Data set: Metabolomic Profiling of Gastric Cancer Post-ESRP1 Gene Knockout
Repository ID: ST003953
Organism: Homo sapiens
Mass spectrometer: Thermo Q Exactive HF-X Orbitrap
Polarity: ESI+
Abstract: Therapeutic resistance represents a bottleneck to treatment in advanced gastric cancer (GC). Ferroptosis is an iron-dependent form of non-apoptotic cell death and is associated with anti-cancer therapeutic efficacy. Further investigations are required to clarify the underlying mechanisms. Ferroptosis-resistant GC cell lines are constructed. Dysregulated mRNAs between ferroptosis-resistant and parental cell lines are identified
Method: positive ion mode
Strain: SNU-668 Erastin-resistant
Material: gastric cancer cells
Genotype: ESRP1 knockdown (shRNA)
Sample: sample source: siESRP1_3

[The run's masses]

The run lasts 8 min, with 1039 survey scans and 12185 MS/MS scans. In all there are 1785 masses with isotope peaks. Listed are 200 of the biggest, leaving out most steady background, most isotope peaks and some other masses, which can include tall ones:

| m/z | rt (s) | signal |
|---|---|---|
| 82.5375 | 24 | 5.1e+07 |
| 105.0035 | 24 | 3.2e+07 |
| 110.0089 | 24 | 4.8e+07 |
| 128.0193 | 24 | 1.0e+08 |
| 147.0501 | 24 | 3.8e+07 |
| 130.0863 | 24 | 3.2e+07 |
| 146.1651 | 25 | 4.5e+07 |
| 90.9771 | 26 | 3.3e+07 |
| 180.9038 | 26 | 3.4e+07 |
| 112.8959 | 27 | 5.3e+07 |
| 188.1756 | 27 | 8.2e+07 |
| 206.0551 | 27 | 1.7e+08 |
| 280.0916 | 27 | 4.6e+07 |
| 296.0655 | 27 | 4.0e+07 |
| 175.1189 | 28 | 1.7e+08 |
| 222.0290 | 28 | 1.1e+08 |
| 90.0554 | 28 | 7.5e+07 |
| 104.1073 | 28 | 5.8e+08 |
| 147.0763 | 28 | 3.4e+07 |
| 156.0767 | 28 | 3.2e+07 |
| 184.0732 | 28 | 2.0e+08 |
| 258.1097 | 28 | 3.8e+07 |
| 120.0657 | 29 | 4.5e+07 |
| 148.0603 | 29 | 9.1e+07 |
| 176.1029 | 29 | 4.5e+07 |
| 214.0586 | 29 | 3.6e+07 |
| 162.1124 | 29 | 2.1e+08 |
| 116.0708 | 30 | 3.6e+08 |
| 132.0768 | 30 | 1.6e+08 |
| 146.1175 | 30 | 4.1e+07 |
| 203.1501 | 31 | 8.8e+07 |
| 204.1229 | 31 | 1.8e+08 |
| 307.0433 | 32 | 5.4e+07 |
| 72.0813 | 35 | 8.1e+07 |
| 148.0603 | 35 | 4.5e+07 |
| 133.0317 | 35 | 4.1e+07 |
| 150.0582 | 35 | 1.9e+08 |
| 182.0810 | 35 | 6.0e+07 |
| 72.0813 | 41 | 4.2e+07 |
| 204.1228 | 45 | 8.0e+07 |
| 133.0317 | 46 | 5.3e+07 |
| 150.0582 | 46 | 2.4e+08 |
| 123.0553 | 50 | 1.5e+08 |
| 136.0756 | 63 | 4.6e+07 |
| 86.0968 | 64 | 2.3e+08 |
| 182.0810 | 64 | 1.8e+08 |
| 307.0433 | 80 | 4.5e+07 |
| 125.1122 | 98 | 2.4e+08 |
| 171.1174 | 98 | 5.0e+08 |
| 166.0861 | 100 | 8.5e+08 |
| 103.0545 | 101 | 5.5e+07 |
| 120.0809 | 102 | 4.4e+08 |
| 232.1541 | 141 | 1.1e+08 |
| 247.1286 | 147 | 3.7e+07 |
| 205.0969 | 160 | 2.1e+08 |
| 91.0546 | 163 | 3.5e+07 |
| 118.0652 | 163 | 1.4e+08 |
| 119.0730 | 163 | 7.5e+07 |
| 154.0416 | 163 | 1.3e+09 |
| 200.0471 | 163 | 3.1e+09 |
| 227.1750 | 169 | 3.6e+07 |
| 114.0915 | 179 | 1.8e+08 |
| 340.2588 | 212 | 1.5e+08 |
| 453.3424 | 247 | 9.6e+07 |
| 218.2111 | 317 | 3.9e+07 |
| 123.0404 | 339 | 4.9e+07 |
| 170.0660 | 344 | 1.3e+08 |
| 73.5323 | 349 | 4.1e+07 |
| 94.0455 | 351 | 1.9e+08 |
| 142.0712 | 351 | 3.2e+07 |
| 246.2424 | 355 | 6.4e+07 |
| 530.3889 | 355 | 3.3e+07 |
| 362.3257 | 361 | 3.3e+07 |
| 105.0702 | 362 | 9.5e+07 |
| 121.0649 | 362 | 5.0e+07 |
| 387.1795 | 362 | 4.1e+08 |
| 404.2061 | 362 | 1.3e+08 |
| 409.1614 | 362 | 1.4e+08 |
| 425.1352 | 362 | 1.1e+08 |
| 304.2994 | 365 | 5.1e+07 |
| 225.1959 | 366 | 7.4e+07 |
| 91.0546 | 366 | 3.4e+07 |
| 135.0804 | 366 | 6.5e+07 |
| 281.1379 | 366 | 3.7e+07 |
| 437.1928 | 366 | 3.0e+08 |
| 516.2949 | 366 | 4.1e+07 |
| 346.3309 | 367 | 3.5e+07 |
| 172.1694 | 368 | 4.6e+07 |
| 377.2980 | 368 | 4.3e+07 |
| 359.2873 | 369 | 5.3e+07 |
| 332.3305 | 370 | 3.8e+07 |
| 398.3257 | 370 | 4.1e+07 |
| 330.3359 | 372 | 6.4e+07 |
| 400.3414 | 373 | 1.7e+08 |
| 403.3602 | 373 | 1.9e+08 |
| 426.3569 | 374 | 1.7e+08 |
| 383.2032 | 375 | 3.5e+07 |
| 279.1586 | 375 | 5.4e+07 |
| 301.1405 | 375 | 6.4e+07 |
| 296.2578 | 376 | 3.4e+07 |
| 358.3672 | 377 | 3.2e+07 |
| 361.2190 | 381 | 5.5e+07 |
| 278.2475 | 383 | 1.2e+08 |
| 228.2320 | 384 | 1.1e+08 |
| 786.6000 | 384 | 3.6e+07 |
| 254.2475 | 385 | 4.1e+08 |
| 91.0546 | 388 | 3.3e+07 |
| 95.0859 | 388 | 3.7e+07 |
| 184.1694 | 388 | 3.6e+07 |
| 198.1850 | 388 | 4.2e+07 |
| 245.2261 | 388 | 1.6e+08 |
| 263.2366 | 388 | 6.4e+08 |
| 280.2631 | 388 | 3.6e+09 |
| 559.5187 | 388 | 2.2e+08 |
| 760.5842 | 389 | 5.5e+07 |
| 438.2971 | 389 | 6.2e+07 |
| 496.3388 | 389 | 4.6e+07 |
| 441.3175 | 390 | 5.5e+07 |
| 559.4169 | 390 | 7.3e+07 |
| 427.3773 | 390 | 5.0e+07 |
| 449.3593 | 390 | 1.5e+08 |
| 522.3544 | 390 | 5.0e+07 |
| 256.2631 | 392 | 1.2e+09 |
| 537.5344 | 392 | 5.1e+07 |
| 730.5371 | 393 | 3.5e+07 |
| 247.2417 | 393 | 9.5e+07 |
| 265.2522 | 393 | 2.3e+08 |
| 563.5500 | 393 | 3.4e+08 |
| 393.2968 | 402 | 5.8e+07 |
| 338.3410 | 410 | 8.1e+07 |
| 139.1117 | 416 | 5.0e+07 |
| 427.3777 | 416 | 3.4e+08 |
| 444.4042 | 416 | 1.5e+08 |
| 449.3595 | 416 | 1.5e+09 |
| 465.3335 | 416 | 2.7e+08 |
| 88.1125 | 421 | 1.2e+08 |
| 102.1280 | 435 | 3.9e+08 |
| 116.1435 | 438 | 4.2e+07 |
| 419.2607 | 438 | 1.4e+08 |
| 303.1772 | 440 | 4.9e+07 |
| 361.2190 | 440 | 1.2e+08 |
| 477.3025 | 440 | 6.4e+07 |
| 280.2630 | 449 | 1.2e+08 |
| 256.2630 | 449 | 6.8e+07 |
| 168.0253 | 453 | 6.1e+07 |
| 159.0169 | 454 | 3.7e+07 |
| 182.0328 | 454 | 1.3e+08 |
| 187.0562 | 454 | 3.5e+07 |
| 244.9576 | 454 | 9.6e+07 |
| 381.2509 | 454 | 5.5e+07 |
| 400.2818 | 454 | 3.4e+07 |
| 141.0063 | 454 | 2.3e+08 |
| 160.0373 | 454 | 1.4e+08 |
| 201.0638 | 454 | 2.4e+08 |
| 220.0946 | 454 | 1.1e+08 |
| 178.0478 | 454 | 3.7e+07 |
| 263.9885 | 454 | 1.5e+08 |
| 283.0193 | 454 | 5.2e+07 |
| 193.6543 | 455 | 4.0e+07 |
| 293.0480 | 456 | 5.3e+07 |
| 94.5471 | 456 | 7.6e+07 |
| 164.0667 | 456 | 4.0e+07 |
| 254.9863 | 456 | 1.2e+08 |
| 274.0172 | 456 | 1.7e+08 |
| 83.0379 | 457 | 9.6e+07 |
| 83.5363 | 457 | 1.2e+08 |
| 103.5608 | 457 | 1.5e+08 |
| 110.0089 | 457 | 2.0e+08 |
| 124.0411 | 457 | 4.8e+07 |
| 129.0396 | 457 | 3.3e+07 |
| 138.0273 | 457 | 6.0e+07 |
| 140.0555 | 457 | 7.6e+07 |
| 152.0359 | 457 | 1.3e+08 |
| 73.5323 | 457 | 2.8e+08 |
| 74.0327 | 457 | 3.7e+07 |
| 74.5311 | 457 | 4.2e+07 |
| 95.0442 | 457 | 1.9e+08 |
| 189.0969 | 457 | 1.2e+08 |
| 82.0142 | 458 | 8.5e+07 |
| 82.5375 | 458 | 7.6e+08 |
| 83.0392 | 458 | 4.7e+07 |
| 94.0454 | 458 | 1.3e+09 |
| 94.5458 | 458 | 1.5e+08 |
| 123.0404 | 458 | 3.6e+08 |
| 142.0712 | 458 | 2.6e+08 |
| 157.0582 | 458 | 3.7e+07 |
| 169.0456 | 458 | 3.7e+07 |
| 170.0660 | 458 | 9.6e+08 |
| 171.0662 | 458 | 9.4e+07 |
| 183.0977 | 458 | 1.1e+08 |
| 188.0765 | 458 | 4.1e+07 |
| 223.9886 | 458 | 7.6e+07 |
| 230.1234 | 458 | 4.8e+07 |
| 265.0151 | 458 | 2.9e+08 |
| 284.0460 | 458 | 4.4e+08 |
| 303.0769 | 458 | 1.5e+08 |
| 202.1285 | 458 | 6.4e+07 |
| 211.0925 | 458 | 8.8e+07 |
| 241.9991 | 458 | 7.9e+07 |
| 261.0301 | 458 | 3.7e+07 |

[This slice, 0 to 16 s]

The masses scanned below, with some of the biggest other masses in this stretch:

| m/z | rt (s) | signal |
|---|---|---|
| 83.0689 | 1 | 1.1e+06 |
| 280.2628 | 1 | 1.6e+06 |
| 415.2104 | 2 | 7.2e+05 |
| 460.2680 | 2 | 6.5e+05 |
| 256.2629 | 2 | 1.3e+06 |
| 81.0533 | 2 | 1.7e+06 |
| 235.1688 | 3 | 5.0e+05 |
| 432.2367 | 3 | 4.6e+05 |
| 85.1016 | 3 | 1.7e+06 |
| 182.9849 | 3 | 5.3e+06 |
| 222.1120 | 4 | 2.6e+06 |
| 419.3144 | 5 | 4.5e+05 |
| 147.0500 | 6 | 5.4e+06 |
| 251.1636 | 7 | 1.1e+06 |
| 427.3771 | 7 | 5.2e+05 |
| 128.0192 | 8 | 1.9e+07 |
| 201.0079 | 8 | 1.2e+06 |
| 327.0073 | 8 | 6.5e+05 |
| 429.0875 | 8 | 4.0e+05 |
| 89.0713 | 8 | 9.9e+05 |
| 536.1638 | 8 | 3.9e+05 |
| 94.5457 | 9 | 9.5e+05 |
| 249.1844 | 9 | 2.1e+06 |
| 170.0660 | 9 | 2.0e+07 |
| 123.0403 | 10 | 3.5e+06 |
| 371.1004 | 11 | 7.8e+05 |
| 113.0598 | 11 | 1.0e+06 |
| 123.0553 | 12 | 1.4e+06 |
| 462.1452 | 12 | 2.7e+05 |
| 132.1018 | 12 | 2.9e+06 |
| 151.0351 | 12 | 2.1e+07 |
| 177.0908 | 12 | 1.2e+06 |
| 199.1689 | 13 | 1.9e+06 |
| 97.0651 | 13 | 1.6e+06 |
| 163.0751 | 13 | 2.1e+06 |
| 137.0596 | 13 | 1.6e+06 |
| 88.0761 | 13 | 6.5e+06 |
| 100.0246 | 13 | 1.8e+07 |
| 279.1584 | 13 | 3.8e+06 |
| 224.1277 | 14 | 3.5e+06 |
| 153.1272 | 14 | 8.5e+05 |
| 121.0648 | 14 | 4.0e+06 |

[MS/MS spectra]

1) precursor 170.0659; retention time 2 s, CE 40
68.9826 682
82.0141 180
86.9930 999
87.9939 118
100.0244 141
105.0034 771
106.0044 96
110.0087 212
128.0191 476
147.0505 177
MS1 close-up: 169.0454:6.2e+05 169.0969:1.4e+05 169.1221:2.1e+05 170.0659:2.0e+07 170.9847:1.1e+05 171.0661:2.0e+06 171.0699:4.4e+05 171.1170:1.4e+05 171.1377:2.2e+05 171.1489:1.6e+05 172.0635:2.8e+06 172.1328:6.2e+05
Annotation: Likely magnesium adduct ion: MgC6H12NO3+. Estimated probability 0.86.

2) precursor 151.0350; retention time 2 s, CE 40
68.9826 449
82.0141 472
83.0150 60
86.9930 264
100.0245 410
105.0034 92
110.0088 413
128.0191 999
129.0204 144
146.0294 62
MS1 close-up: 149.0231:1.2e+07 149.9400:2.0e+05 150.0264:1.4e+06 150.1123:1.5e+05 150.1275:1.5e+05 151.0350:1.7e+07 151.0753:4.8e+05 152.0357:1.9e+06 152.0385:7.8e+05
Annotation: Likely magnesium adduct ion: MgC5H7N2O2+. Estimated probability 0.79.

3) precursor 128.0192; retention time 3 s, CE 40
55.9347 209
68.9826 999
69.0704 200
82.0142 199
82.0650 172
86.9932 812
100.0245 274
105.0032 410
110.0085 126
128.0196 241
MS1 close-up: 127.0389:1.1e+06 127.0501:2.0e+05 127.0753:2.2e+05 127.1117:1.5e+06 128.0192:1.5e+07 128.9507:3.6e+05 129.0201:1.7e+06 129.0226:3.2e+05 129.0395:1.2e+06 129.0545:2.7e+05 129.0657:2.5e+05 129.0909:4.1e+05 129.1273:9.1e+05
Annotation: Likely magnesium adduct ion: MgC3H6NO3+. Estimated probability 0.82.

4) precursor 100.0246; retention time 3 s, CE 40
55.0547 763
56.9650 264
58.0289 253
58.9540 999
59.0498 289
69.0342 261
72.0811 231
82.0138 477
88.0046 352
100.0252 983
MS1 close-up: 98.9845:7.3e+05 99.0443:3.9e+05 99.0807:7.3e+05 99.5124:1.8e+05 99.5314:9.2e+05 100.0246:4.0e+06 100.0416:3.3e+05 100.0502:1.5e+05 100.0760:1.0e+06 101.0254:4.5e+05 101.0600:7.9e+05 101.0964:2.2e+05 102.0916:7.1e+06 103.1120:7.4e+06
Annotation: Mass differences fit H2O to 82.0138. No confident formula. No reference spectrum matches.

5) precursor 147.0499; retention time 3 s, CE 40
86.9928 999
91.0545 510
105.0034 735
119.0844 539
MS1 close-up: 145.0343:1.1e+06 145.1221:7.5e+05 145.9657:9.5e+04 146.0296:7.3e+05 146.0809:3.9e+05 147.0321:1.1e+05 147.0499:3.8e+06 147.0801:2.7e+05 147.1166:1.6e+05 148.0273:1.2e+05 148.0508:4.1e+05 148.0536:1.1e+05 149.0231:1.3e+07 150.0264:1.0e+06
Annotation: Likely magnesium adduct ion: MgC4H11O4+. A better scan would help confirm this. Estimated probability 0.78.

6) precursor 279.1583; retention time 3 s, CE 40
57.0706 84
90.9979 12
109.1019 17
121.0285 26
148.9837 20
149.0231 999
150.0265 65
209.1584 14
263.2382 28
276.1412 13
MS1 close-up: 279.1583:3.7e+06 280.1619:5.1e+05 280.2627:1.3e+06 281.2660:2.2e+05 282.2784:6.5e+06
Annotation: C16H23O4+; most likely C16H22O4 as [M+H]+. No structure assigned. Estimated probability 0.99.
Annotated peaks: 57.0706 C4H9+; 149.0231 C8H5O3+

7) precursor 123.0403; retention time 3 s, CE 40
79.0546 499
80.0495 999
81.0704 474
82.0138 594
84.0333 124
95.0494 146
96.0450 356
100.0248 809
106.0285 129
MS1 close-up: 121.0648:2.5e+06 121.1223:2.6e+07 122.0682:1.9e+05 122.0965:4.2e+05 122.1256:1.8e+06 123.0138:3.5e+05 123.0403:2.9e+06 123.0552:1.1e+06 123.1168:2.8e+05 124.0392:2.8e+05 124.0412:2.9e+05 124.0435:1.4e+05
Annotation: Likely magnesium adduct ion: MgC4H7N2O+. Estimated probability 0.75.

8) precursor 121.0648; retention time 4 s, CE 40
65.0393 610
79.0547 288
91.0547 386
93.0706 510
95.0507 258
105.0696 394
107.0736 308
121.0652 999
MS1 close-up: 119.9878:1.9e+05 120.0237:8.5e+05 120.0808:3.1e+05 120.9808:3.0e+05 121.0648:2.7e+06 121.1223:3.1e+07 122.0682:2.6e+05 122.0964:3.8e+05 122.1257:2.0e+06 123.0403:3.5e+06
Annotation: Composition C8H9O+; not identified further. Estimated probability 0.98.
Annotated peaks: 65.0393 C5H5+ (loss of C3H4O); 79.0547 C6H7+ (loss of C2H2O); 91.0547 C7H7+ (loss of CH2O); 93.0706 C7H9+ (loss of CO); 121.0652 C8H9O+ (precursor)

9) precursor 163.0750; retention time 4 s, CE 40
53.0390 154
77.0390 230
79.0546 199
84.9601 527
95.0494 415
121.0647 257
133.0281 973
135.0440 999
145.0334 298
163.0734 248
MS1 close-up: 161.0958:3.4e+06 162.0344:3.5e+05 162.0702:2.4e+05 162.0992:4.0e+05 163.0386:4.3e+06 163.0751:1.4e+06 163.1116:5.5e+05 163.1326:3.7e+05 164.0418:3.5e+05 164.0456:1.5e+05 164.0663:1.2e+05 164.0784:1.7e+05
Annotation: Composition C10H11O2+; not identified further. Estimated probability 0.99.
Annotated peaks: 53.0390 C4H5+; 77.0390 C6H5+ (loss of C4H6O2); 79.0546 C6H7+ (loss of C4H4O2); 95.0494 C6H7O+ (loss of C4H4O); 121.0647 C8H9O+ (loss of C2H2O); 133.0281 C8H5O2+ (loss of C2H6); 135.0440 C8H7O2+ (loss of C2H4)
Chance of each structure for C10H12O3 [M+H-H2O]+: 20% Ethyl 4-methoxybenzoate, CCOC(=O)c1ccc(OC)cc1; 80% other

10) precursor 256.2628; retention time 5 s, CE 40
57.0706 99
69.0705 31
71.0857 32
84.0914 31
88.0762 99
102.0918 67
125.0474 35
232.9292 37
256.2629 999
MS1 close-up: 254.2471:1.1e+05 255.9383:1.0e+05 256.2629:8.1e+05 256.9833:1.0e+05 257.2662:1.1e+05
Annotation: C16H34NO+; most likely C16H33NO as [M+H]+. No structure assigned. Estimated probability 0.75.
Annotated peaks: 57.0706 C4H9+; 69.0705 C5H9+; 71.0857 C5H11+; 88.0762 C4H10NO+; 102.0918 C5H12NO+; 256.2629 C16H34NO+ (precursor)
Chance of each structure: 27% 4-Dodecylmorpholine, CCCCCCCCCCCCN1CCOCC1 as [M+H]+; 13% Lauryldiethanolamine, CCCCCCCCCCCCN(CCO)CCO as [M+H-H2O]+; 60% other

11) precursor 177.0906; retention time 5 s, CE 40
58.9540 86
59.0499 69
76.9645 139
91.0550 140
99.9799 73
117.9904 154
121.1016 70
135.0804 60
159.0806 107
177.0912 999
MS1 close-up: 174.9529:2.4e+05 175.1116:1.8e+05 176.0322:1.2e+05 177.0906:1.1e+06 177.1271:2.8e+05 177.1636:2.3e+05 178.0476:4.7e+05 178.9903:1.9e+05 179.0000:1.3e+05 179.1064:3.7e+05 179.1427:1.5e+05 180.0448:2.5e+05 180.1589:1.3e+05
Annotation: Composition C11H13O2+; not identified further.

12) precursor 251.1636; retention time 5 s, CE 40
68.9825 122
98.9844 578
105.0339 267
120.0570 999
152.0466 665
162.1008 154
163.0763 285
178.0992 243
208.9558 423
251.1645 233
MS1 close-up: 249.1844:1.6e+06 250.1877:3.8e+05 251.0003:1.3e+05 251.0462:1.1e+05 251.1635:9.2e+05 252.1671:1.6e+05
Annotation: Ion formula probably C15H23O3+. Estimated probability 0.73.
Annotated peaks: 105.0339 C7H5O+; 120.0570 C8H8O+•; 152.0466 C8H8O3+•; 163.0763 C10H11O2+ (loss of C5H12O); 178.0992 C11H14O2+•; 251.1645 C15H23O3+ (precursor)

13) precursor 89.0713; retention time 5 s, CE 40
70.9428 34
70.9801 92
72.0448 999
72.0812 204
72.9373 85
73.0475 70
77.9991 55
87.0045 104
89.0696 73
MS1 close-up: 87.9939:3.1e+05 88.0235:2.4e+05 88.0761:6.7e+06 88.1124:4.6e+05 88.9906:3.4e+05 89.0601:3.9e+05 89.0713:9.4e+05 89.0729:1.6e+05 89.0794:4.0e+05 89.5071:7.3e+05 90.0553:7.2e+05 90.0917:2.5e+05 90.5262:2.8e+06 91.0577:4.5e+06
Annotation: Mass differences fit NH3 to 72.0448. Small ions: 72.0448 C3H6NO+. No confident formula. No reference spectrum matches. The spectrum may be mixed.

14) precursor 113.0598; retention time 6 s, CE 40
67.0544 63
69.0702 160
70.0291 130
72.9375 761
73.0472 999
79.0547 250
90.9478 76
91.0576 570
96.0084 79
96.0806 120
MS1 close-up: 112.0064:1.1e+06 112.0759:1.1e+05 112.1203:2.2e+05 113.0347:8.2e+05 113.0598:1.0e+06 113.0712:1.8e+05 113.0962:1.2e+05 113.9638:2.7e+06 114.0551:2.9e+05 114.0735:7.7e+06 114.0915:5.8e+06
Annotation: Small ions: 79.0547 C6H7+, 70.0291 C3H4NO+, 69.0702 C5H9+, 67.0544 C5H7+. No confident formula. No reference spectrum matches. The spectrum may be mixed.

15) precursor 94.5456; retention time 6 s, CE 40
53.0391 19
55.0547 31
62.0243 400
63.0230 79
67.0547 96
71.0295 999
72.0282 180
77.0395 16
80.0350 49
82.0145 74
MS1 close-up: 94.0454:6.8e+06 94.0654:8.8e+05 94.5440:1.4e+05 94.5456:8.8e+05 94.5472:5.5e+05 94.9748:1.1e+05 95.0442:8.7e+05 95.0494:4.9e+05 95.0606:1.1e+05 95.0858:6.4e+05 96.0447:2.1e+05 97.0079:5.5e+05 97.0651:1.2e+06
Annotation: No confident formula. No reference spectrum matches. The spectrum may be mixed.

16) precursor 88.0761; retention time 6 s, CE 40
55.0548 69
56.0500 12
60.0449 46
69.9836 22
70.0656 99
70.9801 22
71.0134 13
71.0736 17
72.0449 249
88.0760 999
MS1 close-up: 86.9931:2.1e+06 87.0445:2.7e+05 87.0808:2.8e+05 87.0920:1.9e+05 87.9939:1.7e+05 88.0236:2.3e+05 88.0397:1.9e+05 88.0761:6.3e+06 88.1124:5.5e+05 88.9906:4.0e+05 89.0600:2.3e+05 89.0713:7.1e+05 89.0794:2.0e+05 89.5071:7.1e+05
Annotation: Composition C4H10NO+; not identified further. Estimated probability 0.92.
Annotated peaks: 56.0500 C3H6N+ (loss of CH4O); 60.0449 C2H6NO+ (loss of C2H4); 70.0656 C4H8N+ (loss of H2O); 72.0449 C3H6NO+ (loss of CH4); 88.0760 C4H10NO+ (precursor)
Chance of each structure for C4H9NO [M+H]+: 34% Isobutyramide, CC(C)C(N)=O; 17% Dimethylacetamide, CC(=O)N(C)C; 13% Butyramide, CCCC(N)=O; 4% 2-amino-2-methylcyclopropan-1-ol, CC1(N)CC1O; 4% butanal oxime, CCCC=NO; 28% other

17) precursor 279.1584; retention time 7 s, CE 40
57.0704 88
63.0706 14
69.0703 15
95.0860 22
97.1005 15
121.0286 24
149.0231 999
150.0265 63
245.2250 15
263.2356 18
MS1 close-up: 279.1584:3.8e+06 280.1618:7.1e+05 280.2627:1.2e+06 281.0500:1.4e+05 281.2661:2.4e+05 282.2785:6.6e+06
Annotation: C16H23O4+; most likely C16H22O4 as [M+H]+. No structure assigned. Estimated probability 1.00.
Annotated peaks: 57.0704 C4H9+; 149.0231 C8H5O3+

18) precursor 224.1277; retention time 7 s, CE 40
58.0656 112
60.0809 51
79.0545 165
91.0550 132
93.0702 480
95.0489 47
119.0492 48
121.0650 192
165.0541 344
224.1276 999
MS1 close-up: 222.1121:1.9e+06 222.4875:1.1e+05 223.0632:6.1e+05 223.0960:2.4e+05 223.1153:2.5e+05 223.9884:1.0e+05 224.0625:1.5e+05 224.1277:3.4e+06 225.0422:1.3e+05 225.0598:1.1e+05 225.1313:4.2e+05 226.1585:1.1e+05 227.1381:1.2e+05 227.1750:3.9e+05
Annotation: Composition C12H18NO3+; not identified further. Estimated probability 1.00.
Annotated peaks: 58.0656 C3H8N+; 60.0809 C3H10N+; 79.0545 C6H7+; 91.0550 C7H7+; 93.0702 C7H9+; 95.0489 C6H7O+; 119.0492 C8H7O+; 121.0650 C8H9O+; 165.0541 C9H9O3+ (loss of C3H9N); 224.1276 C12H18NO3+ (precursor)
Chance of each structure for C12H18NO3 [M]+: 10% tyrosine betaine, C[N+](C)(C)C(Cc1ccc(O)cc1)C(=O)O; 5% C[N+](C)(C)CC(OC(=O)O)c1ccccc1 (in silico); 85% other

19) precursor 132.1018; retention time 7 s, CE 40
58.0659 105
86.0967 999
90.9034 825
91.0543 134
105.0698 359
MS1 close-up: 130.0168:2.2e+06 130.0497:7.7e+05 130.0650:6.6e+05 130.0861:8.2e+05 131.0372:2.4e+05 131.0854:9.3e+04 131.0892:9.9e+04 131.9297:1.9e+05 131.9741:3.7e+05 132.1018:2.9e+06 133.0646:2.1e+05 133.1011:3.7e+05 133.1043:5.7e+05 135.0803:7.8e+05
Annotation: Mass differences fit CH2O2 to 86.0967. Small ions: 86.0967 C5H12N+. No confident formula. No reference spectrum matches.

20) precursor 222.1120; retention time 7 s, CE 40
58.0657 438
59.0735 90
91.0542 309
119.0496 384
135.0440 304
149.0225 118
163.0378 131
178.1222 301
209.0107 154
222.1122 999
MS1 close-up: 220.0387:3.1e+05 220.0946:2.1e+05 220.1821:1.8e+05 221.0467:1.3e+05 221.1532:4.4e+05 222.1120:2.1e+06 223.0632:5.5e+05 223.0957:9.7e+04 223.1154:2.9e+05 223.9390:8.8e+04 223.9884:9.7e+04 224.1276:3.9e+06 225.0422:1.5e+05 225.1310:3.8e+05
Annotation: Composition C12H16NO3+; not identified further. Estimated probability 1.00.
Annotated peaks: 58.0657 C3H8N+; 91.0542 C7H7+; 119.0496 C8H7O+; 135.0440 C8H7O2+ (loss of C4H9NO); 149.0225 C8H5O3+ (loss of C4H11N); 178.1222 C11H16NO+ (loss of CO2); 222.1122 C12H16NO3+ (precursor)
Chance of each structure for C12H16NO3 [M]+: 14% C[N+](C)(C)CC(=O)c1ccc(C(=O)O)cc1 (in silico); 3% C[N+](C)(C)C(C(=O)O)C(=O)c1ccccc1 (in silico); 83% other

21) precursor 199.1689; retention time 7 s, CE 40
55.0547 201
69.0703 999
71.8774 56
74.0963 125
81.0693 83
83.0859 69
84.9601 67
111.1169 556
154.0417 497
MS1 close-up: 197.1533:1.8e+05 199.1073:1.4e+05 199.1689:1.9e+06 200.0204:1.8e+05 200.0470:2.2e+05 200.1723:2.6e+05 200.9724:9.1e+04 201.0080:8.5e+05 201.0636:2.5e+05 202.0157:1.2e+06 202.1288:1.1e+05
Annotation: C12H23O2+; most likely C12H22O2 as [M+H]+. No structure assigned. Estimated probability 0.81.
Annotated peaks: 55.0547 C4H7+; 69.0703 C5H9+; 81.0693 C6H9+; 83.0859 C6H11+; 111.1169 C8H15+ (loss of C4H8O2)

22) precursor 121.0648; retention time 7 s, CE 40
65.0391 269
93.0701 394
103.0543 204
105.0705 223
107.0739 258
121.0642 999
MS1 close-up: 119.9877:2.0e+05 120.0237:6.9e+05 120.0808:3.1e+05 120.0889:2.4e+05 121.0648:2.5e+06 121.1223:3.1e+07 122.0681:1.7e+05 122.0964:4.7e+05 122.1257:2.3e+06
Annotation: Composition C8H9O+; not identified further. Estimated probability 0.99.
Annotated peaks: 65.0391 C5H5+ (loss of C3H4O); 93.0701 C7H9+ (loss of CO); 103.0543 C8H7+ (loss of H2O); 121.0642 C8H9O+ (precursor)

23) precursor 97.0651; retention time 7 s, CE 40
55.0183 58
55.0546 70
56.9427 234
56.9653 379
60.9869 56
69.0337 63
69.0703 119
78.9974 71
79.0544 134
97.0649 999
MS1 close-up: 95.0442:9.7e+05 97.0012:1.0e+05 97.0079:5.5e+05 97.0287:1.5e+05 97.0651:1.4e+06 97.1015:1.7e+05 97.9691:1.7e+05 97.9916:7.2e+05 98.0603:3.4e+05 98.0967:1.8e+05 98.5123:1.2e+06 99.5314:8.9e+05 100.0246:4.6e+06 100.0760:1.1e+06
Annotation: Mass differences fit H2O to 79.0544, CO to 69.0703, C2H4 to 69.0337, C2H2O to 55.0546. Small ions: 79.0544 C6H7+, 69.0703 C5H9+, 69.0337 C4H5O+, 55.0546 C4H7+, 55.0183 C3H3O+. No confident formula. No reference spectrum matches.

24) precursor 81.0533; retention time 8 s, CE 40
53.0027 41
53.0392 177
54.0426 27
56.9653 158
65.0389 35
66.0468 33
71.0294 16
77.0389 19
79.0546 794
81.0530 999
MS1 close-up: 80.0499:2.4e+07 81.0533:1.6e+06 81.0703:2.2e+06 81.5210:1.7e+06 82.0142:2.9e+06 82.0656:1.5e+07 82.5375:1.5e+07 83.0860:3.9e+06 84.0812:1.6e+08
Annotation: No confident formula. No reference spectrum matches. The spectrum may be mixed.

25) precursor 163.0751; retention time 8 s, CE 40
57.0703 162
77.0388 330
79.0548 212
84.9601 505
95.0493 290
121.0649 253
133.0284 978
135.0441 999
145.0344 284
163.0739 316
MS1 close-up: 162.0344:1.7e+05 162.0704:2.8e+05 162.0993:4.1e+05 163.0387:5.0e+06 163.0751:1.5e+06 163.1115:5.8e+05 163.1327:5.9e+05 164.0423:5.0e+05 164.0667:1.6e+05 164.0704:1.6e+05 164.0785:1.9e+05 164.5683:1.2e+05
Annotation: Composition C10H11O2+; not identified further. Estimated probability 0.99.
Annotated peaks: 77.0388 C6H5+ (loss of C4H6O2); 79.0548 C6H7+ (loss of C4H4O2); 95.0493 C6H7O+ (loss of C4H4O); 121.0649 C8H9O+ (loss of C2H2O); 133.0284 C8H5O2+ (loss of C2H6); 135.0441 C8H7O2+ (loss of C2H4); 163.0739 C10H11O2+ (precursor)
Chance of each structure for C10H12O3 [M+H-H2O]+: 20% Ethyl 4-methoxybenzoate, CCOC(=O)c1ccc(OC)cc1; 80% other

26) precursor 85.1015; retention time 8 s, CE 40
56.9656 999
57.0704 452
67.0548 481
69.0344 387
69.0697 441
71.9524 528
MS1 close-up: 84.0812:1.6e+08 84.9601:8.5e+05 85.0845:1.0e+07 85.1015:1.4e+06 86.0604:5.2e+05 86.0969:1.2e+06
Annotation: Ion formula probably C6H13+. The spectrum may be mixed.

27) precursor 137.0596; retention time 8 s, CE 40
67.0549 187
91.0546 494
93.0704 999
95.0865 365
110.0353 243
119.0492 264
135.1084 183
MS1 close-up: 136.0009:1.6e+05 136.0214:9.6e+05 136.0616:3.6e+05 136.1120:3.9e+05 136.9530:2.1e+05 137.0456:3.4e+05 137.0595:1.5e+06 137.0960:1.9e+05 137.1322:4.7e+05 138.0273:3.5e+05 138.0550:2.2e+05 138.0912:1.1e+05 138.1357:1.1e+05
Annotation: C8H9O2+; most likely C8H8O2 as [M+H]+. No structure assigned. Estimated probability 0.96.
Annotated peaks: 67.0549 C5H7+ (loss of C3H2O2); 91.0546 C7H7+ (loss of CH2O2); 93.0704 C7H9+ (loss of CO2); 119.0492 C8H7O+ (loss of H2O)
Chance of each structure for C8H8O2 [M+H]+: 10% 4-Methylbenzoic acid, Cc1ccc(C(=O)O)cc1; 6% Phenylacetic acid, O=C(O)Cc1ccccc1; 4% o-Toluic acid, Cc1ccccc1C(=O)O; 4% bicyclo[4.1.0]hepta-2,4-diene-1-carboxylic acid, O=C(O)C12C=CC=CC1C2; 76% other

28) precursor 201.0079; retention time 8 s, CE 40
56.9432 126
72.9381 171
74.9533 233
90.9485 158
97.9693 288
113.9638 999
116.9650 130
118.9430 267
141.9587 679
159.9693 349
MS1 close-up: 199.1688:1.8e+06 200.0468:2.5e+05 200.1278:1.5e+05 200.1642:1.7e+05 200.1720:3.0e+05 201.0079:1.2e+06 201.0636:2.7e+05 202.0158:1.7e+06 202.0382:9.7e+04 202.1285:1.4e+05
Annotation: Likely inorganic or metal-containing ion. Estimated probability 0.80.

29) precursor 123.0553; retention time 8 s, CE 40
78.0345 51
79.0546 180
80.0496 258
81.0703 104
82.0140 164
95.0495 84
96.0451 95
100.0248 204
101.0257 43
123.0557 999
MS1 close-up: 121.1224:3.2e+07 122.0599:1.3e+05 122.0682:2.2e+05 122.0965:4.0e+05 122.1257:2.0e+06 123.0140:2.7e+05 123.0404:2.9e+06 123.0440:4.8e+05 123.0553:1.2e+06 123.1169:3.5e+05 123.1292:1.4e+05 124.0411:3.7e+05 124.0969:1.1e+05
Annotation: [M+H]+ of C6H6N2O; probably Nicotinamide, NC(=O)c1cccnc1 or a near isomer. The spectrum may be mixed.

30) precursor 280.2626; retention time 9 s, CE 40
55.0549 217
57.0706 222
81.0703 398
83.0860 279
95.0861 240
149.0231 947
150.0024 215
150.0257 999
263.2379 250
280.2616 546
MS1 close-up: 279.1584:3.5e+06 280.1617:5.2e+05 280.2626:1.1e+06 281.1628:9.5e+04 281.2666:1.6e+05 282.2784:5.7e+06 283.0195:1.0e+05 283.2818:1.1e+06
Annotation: Mass differences fit NH3 to 263.2379. Small ions: 95.0861 C7H11+, 83.0860 C6H11+, 81.0703 C6H9+. No confident formula. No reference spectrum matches.

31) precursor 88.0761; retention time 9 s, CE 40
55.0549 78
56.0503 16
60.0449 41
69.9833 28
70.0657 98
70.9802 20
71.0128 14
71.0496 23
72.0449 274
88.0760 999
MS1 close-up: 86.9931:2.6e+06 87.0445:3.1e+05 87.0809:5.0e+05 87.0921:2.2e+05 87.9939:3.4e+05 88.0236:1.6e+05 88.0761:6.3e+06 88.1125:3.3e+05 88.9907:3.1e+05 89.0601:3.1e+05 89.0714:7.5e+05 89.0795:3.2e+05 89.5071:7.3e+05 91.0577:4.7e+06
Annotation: Composition C4H10NO+; not identified further. Estimated probability 0.92.
Annotated peaks: 56.0503 C3H6N+ (loss of CH4O); 60.0449 C2H6NO+ (loss of C2H4); 70.0657 C4H8N+ (loss of H2O); 71.0496 C4H7O+ (loss of NH3); 72.0449 C3H6NO+ (loss of CH4); 88.0760 C4H10NO+ (precursor)
Chance of each structure for C4H9NO [M+H]+: 34% Isobutyramide, CC(C)C(N)=O; 17% Dimethylacetamide, CC(=O)N(C)C; 13% Butyramide, CCCC(N)=O; 4% 2-amino-2-methylcyclopropan-1-ol, CC1(N)CC1O; 4% butanal oxime, CCCC=NO; 28% other

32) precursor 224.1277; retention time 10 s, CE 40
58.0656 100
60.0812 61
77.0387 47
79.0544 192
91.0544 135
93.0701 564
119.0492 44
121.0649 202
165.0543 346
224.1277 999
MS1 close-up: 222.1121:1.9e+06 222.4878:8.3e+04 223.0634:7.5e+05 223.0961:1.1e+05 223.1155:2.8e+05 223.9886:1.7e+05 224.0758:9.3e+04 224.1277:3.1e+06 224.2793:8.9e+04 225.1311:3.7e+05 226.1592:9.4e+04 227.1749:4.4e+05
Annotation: Composition C12H18NO3+; not identified further. Estimated probability 1.00.
Annotated peaks: 58.0656 C3H8N+; 60.0812 C3H10N+; 77.0387 C6H5+; 79.0544 C6H7+; 91.0544 C7H7+; 93.0701 C7H9+; 119.0492 C8H7O+; 121.0649 C8H9O+; 165.0543 C9H9O3+ (loss of C3H9N); 224.1277 C12H18NO3+ (precursor)
Chance of each structure for C12H18NO3 [M]+: 10% tyrosine betaine, C[N+](C)(C)C(Cc1ccc(O)cc1)C(=O)O; 5% C[N+](C)(C)CC(OC(=O)O)c1ccccc1 (in silico); 85% other

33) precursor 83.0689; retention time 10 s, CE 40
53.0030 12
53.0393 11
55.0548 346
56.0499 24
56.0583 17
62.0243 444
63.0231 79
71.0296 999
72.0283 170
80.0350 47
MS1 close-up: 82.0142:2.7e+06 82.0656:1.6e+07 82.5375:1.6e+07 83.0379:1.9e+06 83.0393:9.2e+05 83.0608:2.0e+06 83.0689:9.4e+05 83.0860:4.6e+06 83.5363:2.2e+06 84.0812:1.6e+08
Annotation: No confident formula. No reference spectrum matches. The spectrum may be mixed.

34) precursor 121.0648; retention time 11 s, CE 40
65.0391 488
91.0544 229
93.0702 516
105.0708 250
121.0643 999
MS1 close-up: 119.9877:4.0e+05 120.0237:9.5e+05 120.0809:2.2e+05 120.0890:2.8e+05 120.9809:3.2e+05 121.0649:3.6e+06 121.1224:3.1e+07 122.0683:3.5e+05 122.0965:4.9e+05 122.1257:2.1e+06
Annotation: Composition C8H9O+; not identified further. Estimated probability 0.98.
Annotated peaks: 65.0391 C5H5+ (loss of C3H4O); 91.0544 C7H7+ (loss of CH2O); 93.0702 C7H9+ (loss of CO); 121.0643 C8H9O+ (precursor)

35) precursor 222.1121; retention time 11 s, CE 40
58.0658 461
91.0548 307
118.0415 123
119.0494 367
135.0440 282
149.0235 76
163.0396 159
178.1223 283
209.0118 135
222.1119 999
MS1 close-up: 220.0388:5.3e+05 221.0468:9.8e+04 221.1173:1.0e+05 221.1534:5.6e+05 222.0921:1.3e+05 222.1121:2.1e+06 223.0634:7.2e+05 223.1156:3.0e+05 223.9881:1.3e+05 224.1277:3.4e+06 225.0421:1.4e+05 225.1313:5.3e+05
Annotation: Composition C12H16NO3+; not identified further. Estimated probability 1.00.
Annotated peaks: 58.0658 C3H8N+; 91.0548 C7H7+; 118.0415 C8H6O+•; 119.0494 C8H7O+; 135.0440 C8H7O2+ (loss of C4H9NO); 149.0235 C8H5O3+ (loss of C4H11N); 163.0396 C9H7O3+ (loss of C3H9N); 178.1223 C11H16NO+ (loss of CO2); 222.1119 C12H16NO3+ (precursor)
Chance of each structure for C12H16NO3 [M]+: 14% C[N+](C)(C)CC(=O)c1ccc(C(=O)O)cc1 (in silico); 3% C[N+](C)(C)C(C(=O)O)C(=O)c1ccccc1 (in silico); 83% other

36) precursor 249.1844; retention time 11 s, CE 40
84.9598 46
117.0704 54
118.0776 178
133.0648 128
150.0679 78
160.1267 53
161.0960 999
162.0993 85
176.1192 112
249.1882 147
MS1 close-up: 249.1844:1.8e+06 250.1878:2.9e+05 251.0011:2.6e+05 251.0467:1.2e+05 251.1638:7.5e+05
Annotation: C16H25O2+; most likely C16H24O2 as [M+H]+. No structure assigned. Estimated probability 0.76.
Annotated peaks: 117.0704 C9H9+; 118.0776 C9H10+•; 133.0648 C9H9O+; 161.0960 C11H13O+ (loss of C5H12O); 176.1192 C12H16O+•; 249.1882 C16H25O2+ (precursor)

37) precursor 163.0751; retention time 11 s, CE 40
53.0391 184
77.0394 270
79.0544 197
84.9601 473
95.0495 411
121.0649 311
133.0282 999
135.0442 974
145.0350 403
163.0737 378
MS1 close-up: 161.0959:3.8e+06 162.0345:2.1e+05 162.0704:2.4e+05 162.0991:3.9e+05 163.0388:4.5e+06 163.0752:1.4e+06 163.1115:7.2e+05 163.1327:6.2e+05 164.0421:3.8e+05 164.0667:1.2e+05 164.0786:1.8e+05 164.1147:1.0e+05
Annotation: Composition C10H11O2+; not identified further. Estimated probability 0.99.
Annotated peaks: 53.0391 C4H5+; 77.0394 C6H5+ (loss of C4H6O2); 79.0544 C6H7+ (loss of C4H4O2); 95.0495 C6H7O+ (loss of C4H4O); 121.0649 C8H9O+ (loss of C2H2O); 133.0282 C8H5O2+ (loss of C2H6); 135.0442 C8H7O2+ (loss of C2H4); 163.0737 C10H11O2+ (precursor)
Chance of each structure for C10H12O3 [M+H-H2O]+: 20% Ethyl 4-methoxybenzoate, CCOC(=O)c1ccc(OC)cc1; 80% other

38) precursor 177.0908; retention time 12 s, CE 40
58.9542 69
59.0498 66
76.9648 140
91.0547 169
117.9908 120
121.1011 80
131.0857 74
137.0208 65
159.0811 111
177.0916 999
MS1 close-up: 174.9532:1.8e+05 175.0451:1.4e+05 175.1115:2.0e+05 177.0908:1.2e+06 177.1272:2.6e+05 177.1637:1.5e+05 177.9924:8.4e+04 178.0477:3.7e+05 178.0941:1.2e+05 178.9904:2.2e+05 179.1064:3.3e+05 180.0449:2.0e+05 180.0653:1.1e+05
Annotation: Composition C11H13O2+; not identified further. Estimated probability 0.97.
Annotated peaks: 59.0498 C3H7O+; 91.0547 C7H7+ (loss of C4H6O2); 121.1011 C9H13+ (loss of C2O2); 131.0857 C10H11+ (loss of CH2O2); 159.0811 C11H11O+ (loss of H2O); 177.0916 C11H13O2+ (precursor)
Chance of each structure for C11H12O2 [M+H]+: 21% Allyl phenylacetate, C=CCOC(=O)Cc1ccccc1; 79% other

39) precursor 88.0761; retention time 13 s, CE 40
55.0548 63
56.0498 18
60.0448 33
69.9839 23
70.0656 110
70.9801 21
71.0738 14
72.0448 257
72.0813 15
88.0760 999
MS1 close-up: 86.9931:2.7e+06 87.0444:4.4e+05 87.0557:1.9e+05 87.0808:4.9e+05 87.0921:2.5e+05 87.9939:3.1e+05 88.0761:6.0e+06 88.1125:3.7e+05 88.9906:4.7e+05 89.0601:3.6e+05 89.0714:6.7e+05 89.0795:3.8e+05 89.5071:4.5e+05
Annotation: Composition C4H10NO+; not identified further. Estimated probability 0.92.
Annotated peaks: 56.0498 C3H6N+ (loss of CH4O); 60.0448 C2H6NO+ (loss of C2H4); 70.0656 C4H8N+ (loss of H2O); 72.0448 C3H6NO+ (loss of CH4); 88.0760 C4H10NO+ (precursor)
Chance of each structure for C4H9NO [M+H]+: 34% Isobutyramide, CC(C)C(N)=O; 17% Dimethylacetamide, CC(=O)N(C)C; 13% Butyramide, CCCC(N)=O; 4% 2-amino-2-methylcyclopropan-1-ol, CC1(N)CC1O; 4% butanal oxime, CCCC=NO; 28% other

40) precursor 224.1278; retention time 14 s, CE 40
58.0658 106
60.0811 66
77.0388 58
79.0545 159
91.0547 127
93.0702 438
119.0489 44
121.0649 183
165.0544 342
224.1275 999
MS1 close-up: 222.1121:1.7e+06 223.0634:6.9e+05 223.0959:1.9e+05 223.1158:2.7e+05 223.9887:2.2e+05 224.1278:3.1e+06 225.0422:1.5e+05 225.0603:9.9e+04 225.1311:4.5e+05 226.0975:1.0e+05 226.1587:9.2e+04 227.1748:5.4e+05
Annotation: Composition C12H18NO3+; not identified further. Estimated probability 1.00.
Annotated peaks: 58.0658 C3H8N+; 60.0811 C3H10N+; 77.0388 C6H5+; 79.0545 C6H7+; 91.0547 C7H7+; 93.0702 C7H9+; 119.0489 C8H7O+; 121.0649 C8H9O+; 165.0544 C9H9O3+ (loss of C3H9N); 224.1275 C12H18NO3+ (precursor)
Chance of each structure for C12H18NO3 [M]+: 10% tyrosine betaine, C[N+](C)(C)C(Cc1ccc(O)cc1)C(=O)O; 5% C[N+](C)(C)CC(OC(=O)O)c1ccccc1 (in silico); 85% other

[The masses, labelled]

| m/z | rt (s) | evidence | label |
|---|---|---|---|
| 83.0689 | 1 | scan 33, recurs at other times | unlabelled (perhaps background, or a peak's tail) |
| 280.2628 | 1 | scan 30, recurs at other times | unlabelled (perhaps background, or a peak's tail) |
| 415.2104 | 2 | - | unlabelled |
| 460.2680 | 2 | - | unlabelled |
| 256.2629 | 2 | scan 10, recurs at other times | probably C16H33NO [M+H]+ (perhaps background, or a peak's tail) |
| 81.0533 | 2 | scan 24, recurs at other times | unlabelled (perhaps background, or a peak's tail) |
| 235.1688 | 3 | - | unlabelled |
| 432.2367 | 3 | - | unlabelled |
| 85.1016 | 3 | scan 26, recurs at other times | tentatively C6H13+ (the spectrum may be mixed) (perhaps background, or a peak's tail) |
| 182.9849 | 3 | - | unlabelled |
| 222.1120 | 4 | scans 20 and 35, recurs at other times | C12H16NO3+ (perhaps background, or a peak's tail) |
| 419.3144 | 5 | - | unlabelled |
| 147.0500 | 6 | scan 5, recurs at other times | probably a magnesium adduct ion (perhaps background, or a peak's tail) |
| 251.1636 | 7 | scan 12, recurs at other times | tentatively C15H23O3+ (perhaps background, or a peak's tail) |
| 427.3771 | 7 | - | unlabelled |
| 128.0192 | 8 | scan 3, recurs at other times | probably a magnesium adduct ion (perhaps background, or a peak's tail) |
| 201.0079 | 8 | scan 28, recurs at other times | probably an inorganic or metal-containing ion (perhaps background, or a peak's tail) |
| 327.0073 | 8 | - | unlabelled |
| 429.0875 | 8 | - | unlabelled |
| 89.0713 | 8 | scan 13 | unlabelled |
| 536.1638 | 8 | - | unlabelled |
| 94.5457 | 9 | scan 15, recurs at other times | unlabelled (perhaps background, or a peak's tail) |
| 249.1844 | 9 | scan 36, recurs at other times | probably C16H24O2 [M+H]+ (perhaps background, or a peak's tail) |
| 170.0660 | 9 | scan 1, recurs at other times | probably a magnesium adduct ion (perhaps background, or a peak's tail) |
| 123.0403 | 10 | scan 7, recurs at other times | probably a magnesium adduct ion (perhaps background, or a peak's tail) |
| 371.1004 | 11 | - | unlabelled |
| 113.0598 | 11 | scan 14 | unlabelled |
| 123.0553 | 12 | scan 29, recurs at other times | likely Nicotinamide or an isomer, C6H6N2O [M+H]+ (the spectrum may be mixed) (perhaps background, or a peak's tail) |
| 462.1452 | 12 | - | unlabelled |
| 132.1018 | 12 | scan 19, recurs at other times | unlabelled (perhaps background, or a peak's tail) |
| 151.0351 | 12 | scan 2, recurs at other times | probably a magnesium adduct ion (perhaps background, or a peak's tail) |
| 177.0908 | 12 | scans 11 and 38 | probably C11H13O2+ |
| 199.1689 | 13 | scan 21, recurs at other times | probably C12H22O2 [M+H]+ (perhaps background, or a peak's tail) |
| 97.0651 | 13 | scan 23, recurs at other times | unlabelled (perhaps background, or a peak's tail) |
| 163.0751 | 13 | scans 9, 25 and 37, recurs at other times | C10H11O2+ (perhaps background, or a peak's tail) |
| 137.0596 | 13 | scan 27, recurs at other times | probably C8H8O2 [M+H]+ (perhaps background, or a peak's tail) |
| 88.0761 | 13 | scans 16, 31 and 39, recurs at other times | C4H10NO+ (perhaps background, or a peak's tail) |
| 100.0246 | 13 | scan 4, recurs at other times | unlabelled (perhaps background, or a peak's tail) |
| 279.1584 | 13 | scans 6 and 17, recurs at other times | probably C16H22O4 [M+H]+ (perhaps background, or a peak's tail) |
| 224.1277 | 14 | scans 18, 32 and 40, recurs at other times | C12H18NO3+ (perhaps background, or a peak's tail) |
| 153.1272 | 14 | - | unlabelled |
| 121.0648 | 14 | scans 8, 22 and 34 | C8H9O+ |